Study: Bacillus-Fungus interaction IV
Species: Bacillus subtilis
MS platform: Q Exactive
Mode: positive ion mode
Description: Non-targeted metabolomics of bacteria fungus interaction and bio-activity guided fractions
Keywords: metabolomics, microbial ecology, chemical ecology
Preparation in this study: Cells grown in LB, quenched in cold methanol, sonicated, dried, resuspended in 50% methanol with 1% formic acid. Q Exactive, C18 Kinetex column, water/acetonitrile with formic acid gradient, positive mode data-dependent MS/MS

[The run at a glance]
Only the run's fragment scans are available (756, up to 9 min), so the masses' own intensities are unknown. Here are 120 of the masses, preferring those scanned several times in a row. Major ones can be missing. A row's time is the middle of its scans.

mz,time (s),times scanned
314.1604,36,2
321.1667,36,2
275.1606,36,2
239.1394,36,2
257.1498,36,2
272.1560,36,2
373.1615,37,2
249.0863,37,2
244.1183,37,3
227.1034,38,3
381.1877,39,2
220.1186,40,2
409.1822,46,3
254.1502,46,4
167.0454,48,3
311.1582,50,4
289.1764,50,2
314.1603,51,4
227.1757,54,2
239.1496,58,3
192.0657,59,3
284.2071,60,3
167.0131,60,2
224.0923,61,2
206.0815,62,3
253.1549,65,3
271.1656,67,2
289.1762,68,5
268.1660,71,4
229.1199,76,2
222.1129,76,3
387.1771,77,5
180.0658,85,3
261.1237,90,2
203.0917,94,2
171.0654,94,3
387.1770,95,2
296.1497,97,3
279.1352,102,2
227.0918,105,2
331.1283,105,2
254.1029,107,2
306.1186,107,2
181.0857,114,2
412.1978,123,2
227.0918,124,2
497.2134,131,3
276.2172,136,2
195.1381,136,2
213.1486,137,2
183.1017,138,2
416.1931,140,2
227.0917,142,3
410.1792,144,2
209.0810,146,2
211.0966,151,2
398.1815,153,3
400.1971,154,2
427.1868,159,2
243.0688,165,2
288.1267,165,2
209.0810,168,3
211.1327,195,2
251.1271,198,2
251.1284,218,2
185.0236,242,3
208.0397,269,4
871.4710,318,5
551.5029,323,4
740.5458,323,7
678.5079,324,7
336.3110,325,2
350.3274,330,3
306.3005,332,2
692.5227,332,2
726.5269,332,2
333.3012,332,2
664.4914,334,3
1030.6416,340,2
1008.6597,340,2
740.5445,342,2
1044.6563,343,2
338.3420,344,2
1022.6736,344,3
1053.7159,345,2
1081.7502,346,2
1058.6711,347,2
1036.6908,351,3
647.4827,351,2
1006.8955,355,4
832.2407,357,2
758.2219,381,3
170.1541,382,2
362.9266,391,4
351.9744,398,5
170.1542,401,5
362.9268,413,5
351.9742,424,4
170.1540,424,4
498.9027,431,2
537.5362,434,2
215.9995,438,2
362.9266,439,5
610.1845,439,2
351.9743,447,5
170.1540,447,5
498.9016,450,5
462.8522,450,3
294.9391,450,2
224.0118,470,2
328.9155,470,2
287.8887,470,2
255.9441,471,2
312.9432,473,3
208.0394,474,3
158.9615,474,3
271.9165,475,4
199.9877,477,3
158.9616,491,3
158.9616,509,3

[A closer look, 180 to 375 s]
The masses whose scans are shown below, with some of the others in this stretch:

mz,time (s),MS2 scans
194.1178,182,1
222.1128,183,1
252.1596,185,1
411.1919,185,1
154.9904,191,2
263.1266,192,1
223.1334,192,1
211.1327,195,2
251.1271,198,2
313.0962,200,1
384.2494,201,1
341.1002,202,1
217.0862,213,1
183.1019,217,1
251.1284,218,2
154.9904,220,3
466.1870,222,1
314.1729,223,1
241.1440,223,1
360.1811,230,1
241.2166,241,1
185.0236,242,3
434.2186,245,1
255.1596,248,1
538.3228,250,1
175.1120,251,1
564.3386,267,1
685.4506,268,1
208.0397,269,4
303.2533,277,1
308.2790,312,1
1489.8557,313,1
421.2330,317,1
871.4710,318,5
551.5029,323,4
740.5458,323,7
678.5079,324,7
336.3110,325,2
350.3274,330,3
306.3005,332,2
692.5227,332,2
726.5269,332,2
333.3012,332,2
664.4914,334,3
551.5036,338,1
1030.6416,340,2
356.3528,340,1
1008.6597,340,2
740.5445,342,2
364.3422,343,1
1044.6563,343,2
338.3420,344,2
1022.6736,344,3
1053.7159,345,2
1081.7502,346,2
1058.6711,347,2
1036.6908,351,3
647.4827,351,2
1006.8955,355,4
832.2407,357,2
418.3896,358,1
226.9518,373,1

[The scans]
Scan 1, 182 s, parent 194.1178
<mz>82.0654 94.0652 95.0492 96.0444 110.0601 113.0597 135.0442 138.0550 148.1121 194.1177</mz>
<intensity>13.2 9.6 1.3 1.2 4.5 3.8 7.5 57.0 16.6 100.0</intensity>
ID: The ion is C11H16NO2+. May be an in-source fragment. (p = 1.00).
Peak assignments: 82.0654 C5H8N+; 94.0652 C6H8N+; 110.0601 C6H8NO+ (C5H8O lost); 113.0597 C6H9O2+ (C5H7N lost); 135.0442 C8H7O2+ (C3H9N lost); 138.0550 C7H8NO2+ (C4H8 lost); 148.1121 C10H14N+ (CH2O2 lost); 194.1177 C11H16NO2+ (precursor)

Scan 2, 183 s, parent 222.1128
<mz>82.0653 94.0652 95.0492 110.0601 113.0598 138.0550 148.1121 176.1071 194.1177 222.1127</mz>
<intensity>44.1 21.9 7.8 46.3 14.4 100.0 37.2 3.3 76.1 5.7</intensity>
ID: C12H16NO3+; most likely C12H15NO3 as [M+H]+. No structure assigned. (p = 0.80).
Structure candidates for C12H15NO3 [M+H]+, most likely first: CCC(C)C1C(=O)OCc2ccc(C=O)n21 0.42; Cc1ccc(C=O)n1C1C(=O)OC(C)C1C (in silico) 0.03; none of these 0.55
Peak assignments: 82.0653 C5H8N+; 94.0652 C6H8N+; 95.0492 C6H7O+; 110.0601 C6H8NO+; 113.0598 C6H9O2+; 138.0550 C7H8NO2+ (C5H8O lost); 148.1121 C10H14N+ (C2H2O3 lost); 194.1177 C11H16NO2+ (CO lost); 222.1127 C12H16NO3+ (precursor)

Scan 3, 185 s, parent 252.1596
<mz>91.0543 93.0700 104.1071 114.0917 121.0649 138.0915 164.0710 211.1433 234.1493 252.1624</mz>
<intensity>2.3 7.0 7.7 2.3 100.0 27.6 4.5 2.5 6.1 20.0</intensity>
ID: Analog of 3-hydroxypentanoyl tyramine (CCC(O)CC(=O)NCCc1ccc(O)cc1); mass difference +14.0157, +CH2. Ion C14H22NO3+, neutral C14H21NO3. Most simply one more CH2 (methylated form or homolog), position undetermined.
Peak assignments: 91.0543 C7H7+; 93.0700 C7H9+; 114.0917 C6H12NO+; 121.0649 C8H9O+; 138.0915 C8H12NO+; 164.0710 C9H10NO2+ (C5H12O lost); 234.1493 C14H20NO2+ (H2O lost); 252.1624 C14H22NO3+ (precursor)

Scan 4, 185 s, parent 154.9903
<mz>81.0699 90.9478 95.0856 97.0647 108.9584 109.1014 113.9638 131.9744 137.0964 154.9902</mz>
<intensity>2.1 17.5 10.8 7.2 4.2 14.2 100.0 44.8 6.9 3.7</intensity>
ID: Likely iron adduct ion: FeC4H7N2O+. (p = 0.92)

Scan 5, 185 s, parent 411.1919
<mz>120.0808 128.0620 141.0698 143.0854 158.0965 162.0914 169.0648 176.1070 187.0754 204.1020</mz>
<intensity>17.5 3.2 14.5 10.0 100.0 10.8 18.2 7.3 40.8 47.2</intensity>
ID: C23H27N2O5+; most likely C23H26N2O5 as [M+H]+. No structure assigned. (p = 0.97). Likely class: Carboxylic acids and derivatives.
Peak assignments: 120.0808 C8H10N+; 141.0698 C11H9+; 143.0854 C11H11+; 158.0965 C11H12N+; 162.0914 C10H12NO+; 169.0648 C12H9O+; 176.1070 C11H14NO+; 187.0754 C12H11O2+; 204.1020 C12H14NO2+

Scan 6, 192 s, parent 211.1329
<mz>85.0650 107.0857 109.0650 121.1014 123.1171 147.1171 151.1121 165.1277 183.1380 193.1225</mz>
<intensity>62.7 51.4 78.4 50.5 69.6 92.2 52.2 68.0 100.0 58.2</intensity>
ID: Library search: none. No confident formula. Neutral losses: H2O to 193.1225, CO to 183.1380, CH2O2 to 165.1277, CH2O2 + H2O to 147.1171. Low-mass fragments fit 147.1171 C11H15+, 123.1171 C9H15+, 121.1014 C9H13+, 107.0857 C8H11+.

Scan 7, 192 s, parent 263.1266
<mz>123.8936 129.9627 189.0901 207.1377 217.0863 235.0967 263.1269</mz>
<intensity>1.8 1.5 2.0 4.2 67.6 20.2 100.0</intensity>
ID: Ion formula probably C15H19O4+. (p = 0.53).
Peak assignments: 207.1377 C13H19O2+ (C2O2 lost); 217.0863 C13H13O3+ (C2H6O lost); 235.0967 C13H15O4+ (C2H4 lost); 263.1269 C15H19O4+ (precursor)

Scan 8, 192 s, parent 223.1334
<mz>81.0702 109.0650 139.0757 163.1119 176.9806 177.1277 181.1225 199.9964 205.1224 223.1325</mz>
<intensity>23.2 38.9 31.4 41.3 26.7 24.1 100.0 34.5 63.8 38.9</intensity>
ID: The ion is C13H19O3+. (p = 1.00).
Peak assignments: 81.0702 C6H9+; 109.0650 C7H9O+; 139.0757 C8H11O2+ (C5H8O lost); 163.1119 C11H15O+ (C2H4O2 lost); 177.1277 C12H17O+ (CH2O2 lost); 181.1225 C11H17O2+ (C2H2O lost); 205.1224 C13H17O2+ (H2O lost); 223.1325 C13H19O3+ (precursor)

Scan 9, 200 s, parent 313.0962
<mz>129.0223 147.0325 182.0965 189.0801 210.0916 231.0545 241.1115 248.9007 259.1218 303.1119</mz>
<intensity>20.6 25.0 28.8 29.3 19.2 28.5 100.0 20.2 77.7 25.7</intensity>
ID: Likely calcium adduct ion: CaC14H20NO3Na+. (p = 0.54)

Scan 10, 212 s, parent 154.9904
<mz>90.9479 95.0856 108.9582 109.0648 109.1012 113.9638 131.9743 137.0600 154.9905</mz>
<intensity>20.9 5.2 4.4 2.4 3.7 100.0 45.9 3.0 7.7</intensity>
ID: Likely iron adduct ion: FeC4H7N2O+. (p = 0.92)

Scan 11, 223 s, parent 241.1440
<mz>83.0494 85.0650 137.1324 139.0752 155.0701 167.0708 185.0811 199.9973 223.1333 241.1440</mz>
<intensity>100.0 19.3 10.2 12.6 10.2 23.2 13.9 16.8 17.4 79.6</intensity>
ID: C13H21O4+; most likely C13H20O4 as [M+H]+. No structure assigned. (p = 0.87).
Peak assignments: 83.0494 C5H7O+; 85.0650 C5H9O+; 137.1324 C10H17+; 139.0752 C8H11O2+; 155.0701 C8H11O3+ (C5H10O lost); 167.0708 C9H11O3+ (C4H10O lost); 185.0811 C9H13O4+ (C4H8 lost); 223.1333 C13H19O3+ (H2O lost); 241.1440 C13H21O4+ (precursor)

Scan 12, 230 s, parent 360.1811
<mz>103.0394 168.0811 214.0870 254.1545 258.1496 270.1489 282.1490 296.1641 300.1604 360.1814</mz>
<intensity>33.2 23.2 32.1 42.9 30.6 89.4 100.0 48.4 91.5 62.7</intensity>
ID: C20H26NO5+; most likely C20H25NO5 as [M+H]+. No structure assigned. (p = 0.98).
Peak assignments: 103.0394 C4H7O3+; 168.0811 C12H10N+; 214.0870 C13H12NO2+; 254.1545 C17H20NO+; 258.1496 C16H20NO2+; 270.1489 C17H20NO2+ (C3H6O3 lost); 282.1490 C18H20NO2+ (C2H6O3 lost); 296.1641 C19H22NO2+ (CH2O2 + H2O lost); 300.1604 C18H22NO3+ (C2H4O2 lost); 360.1814 C20H26NO5+ (precursor)

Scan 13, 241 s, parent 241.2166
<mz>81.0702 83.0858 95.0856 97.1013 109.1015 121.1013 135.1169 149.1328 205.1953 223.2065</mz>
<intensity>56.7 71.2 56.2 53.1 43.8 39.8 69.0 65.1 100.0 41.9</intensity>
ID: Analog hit: Lactobacillic acid | CCCCCCC1CC1CCCCCCCCCC(=O)O | [M+H]+ | delta -56.0626 | -C4H8. That gives C15H28O2 ([M+H]+). The scaffold is a hypothesis.
Peak assignments: 81.0702 C6H9+; 83.0858 C6H11+; 95.0856 C7H11+; 97.1013 C7H13+; 109.1015 C8H13+; 121.1013 C9H13+; 205.1953 C15H25+ (2 H2O lost); 223.2065 C15H27O+ (H2O lost)

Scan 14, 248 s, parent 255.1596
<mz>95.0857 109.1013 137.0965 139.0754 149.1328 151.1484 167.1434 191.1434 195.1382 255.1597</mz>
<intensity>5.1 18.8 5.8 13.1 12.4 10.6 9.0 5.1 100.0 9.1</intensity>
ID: The ion is C14H23O4+. (p = 0.99).
Peak assignments: 95.0857 C7H11+; 109.1013 C8H13+; 137.0965 C9H13O+; 139.0754 C8H11O2+; 149.1328 C11H17+; 151.1484 C11H19+; 167.1434 C11H19O+ (C3H4O3 lost); 191.1434 C13H19O+ (CH2O2 + H2O lost); 195.1382 C12H19O2+ (C2H4O2 lost); 255.1597 C14H23O4+ (precursor)

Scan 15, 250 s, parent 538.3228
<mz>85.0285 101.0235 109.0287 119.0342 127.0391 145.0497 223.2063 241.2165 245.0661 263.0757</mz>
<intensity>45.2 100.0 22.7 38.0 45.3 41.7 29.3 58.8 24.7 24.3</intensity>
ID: C25H48NO11+; most likely C25H44O11 as [M+NH4]+. No structure assigned. (p = 0.99).
Peak assignments: 85.0285 C4H5O2+; 101.0235 C4H5O3+; 109.0287 C6H5O2+; 119.0342 C4H7O4+; 127.0391 C6H7O3+; 145.0497 C6H9O4+; 223.2063 C15H27O+; 241.2165 C15H29O2+; 245.0661 C10H13O7+; 263.0757 C10H15O8+

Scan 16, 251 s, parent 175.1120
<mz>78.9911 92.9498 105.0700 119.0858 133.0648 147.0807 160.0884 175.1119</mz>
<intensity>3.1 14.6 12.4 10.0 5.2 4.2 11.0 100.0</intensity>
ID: C12H15O+; most likely C12H14O as [M+H]+. No structure assigned. (p = 0.91).
Structure candidates for C12H14O [M+H]+, most likely first: 11,12,13-Trinor-1(5),6,9-guaiatrien-8-one, Cc1cc(=O)ccc2c1CCC2C 0.10; 3-ethenyl-1,3-dimethylbicyclo[2.2.2]octa-5,7-dien-2-one, C=CC1(C)C(=O)C2(C)C=CC1C=C2 0.10; 5,7-dimethyl-3,4-dihydro-2H-naphthalen-1-one, Cc1cc(C)c2c(c1)C(=O)CCC2 0.03; none of these 0.77
Peak assignments: 105.0700 C8H9+ (C4H6O lost); 119.0858 C9H11+ (C3H4O lost); 133.0648 C9H9O+ (C3H6 lost); 147.0807 C10H11O+ (C2H4 lost); 160.0884 C11H12O+•; 175.1119 C12H15O+ (precursor)

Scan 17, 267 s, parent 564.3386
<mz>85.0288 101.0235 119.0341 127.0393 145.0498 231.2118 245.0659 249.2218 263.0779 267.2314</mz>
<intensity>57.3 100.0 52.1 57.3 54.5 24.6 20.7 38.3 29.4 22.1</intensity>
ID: C27H50NO11+; most likely C27H46O11 as [M+NH4]+. No structure assigned. (p = 0.99).
Peak assignments: 85.0288 C4H5O2+; 101.0235 C4H5O3+; 119.0341 C4H7O4+; 127.0393 C6H7O3+; 145.0498 C6H9O4+; 231.2118 C17H27+; 245.0659 C10H13O7+; 249.2218 C17H29O+; 263.0779 C10H15O8+; 267.2314 C17H31O2+

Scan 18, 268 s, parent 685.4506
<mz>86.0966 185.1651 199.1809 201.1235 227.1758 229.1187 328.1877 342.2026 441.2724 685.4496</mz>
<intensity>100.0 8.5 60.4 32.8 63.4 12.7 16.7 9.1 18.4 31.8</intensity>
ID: C33H61N6O9+; most likely C33H60N6O9 as [M+H]+. No structure assigned. (p = 1.00). Likely class: Carboxylic acids and derivatives.
Peak assignments: 86.0966 C5H12N+; 185.1651 C10H21N2O+; 199.1809 C11H23N2O+; 201.1235 C9H17N2O3+; 227.1758 C12H23N2O2+; 328.1877 C15H26N3O5+; 342.2026 C16H28N3O5+; 441.2724 C21H37N4O6+; 685.4496 C33H61N6O9+ (precursor)

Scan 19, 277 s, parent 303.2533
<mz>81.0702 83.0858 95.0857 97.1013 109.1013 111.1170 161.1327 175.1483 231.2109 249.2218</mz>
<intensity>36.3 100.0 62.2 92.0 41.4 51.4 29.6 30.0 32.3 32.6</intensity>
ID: C17H35O4+; most likely C17H34O4 as [M+H]+. No structure assigned. (p = 0.99).
Peak assignments: 81.0702 C6H9+; 83.0858 C6H11+; 95.0857 C7H11+; 97.1013 C7H13+; 109.1013 C8H13+; 111.1170 C8H15+; 161.1327 C12H17+; 231.2109 C17H27+; 249.2218 C17H29O+ (3 H2O lost)

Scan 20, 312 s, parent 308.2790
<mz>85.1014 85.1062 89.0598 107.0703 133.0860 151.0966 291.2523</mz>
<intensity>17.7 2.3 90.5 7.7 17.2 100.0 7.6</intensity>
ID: [M+NH4]+ of C16H34O4; a weak lead is 2-[2-(2-decoxyethoxy)ethoxy]ethanol, CCCCCCCCCCOCCOCCOCCO or something close to it. (p = 0.56). Likely class: Organooxygen compounds.
Peak assignments: 85.1014 C6H13+; 107.0703 C4H11O3+; 151.0966 C6H15O4+; 291.2523 C16H35O4+ (NH3 lost)

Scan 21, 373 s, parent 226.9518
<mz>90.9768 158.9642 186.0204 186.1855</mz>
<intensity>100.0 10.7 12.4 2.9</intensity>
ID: Reads as salt cluster ion. (p = 0.97)

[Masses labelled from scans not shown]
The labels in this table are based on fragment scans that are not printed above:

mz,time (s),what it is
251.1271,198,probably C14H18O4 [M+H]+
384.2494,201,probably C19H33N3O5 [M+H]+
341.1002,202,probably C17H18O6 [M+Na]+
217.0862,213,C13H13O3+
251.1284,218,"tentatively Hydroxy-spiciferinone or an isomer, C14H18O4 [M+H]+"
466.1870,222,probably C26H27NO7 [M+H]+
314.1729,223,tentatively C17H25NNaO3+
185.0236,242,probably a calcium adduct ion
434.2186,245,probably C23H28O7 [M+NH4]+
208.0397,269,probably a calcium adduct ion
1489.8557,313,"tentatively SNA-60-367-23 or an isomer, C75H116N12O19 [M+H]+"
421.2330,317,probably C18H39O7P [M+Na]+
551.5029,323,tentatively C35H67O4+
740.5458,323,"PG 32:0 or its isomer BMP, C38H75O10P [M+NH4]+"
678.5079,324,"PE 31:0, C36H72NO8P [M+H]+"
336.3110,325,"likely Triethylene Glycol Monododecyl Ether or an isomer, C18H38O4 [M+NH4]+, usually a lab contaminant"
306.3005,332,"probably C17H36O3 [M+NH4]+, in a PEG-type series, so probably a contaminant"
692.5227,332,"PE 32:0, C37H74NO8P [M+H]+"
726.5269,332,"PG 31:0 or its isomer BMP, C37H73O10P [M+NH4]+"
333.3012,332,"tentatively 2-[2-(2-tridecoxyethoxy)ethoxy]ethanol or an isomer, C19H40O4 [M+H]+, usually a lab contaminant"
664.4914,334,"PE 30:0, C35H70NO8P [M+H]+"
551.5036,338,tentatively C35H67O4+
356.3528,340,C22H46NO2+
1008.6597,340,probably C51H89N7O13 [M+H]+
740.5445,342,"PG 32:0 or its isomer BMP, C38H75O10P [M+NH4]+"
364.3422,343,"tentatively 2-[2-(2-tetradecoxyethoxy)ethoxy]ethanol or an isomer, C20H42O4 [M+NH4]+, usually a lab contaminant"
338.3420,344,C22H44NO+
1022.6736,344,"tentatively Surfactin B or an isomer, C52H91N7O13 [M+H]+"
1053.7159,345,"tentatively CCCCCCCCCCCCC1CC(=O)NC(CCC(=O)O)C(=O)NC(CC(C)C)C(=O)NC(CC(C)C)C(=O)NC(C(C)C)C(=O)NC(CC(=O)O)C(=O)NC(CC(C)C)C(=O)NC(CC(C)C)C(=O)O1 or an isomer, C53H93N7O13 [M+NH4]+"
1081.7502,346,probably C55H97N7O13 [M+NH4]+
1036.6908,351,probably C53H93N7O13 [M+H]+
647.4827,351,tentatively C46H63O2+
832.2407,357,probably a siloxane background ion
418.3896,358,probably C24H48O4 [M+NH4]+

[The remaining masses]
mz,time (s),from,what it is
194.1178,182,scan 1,C11H16NO2+
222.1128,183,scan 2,probably C12H15NO3 [M+H]+
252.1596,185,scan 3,C14H22NO3+
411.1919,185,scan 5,probably C23H26N2O5 [M+H]+
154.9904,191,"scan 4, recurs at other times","probably an iron adduct ion (perhaps background, or a peak's tail)"
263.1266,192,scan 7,tentatively C15H19O4+
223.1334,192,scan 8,C13H19O3+
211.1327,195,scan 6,unknown
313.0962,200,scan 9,probably a calcium adduct ion
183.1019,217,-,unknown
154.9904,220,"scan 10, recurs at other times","probably an iron adduct ion (perhaps background, or a peak's tail)"
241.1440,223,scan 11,probably C13H20O4 [M+H]+
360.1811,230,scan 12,probably C20H25NO5 [M+H]+
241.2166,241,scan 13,probably C15H28O2 [M+H]+
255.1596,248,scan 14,C14H23O4+
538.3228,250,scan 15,probably C25H44O11 [M+NH4]+
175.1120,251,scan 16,probably C12H14O [M+H]+
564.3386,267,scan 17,probably C27H46O11 [M+NH4]+
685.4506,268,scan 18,probably C33H60N6O9 [M+H]+
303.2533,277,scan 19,probably C17H34O4 [M+H]+
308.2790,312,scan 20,"tentatively 2-[2-(2-decoxyethoxy)ethoxy]ethanol or an isomer, C16H34O4 [M+NH4]+, usually a lab contaminant"
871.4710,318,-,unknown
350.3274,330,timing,"probably [M+NH4]+ of the molecule that gives 333.3012 (tentatively 2-[2-(2-tridecoxyethoxy)ethoxy]ethanol or an isomer), usually a lab contaminant"
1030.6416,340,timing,probably [M+Na]+ of the molecule that gives 1008.6597 (C51H89N7O13)
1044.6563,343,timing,probably [M+Na]+ of the molecule that gives 1022.6736 (tentatively Surfactin B or an isomer)
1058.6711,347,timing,probably [M+Na]+ of the molecule that gives 1053.7159 (C53H93N7O13)
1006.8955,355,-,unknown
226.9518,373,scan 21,probably a salt cluster ion

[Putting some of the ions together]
- At 332 s, 2 masses probably come from one molecule, tentatively 2-[2-(2-tridecoxyethoxy)ethoxy]ethanol or an isomer (C19H40O4), usually a lab contaminant: 333.3012 [M+H]+ and 350.3274 [M+NH4]+.
- At 340 s, 2 masses probably come from one molecule, C51H89N7O13: 1008.6597 [M+H]+ and 1030.6416 [M+Na]+.
- At 344 s, 2 masses probably come from one molecule, tentatively Surfactin B or an isomer (C52H91N7O13): 1022.6736 [M+H]+ and 1044.6563 [M+Na]+.
- At 345 s, 2 masses probably come from one molecule, tentatively CCCCCCCCCCCCC1CC(=O)NC(CCC(=O)O)C(=O)NC(CC(C)C)C(=O)NC(CC(C)C)C(=O)NC(C(C)C)C(=O)NC(CC(=O)O)C(=O)NC(CC(C)C)C(=O)NC(CC(C)C)C(=O)O1 or an isomer (C53H93N7O13): 1053.7159 [M+NH4]+ and 1058.6711 [M+Na]+.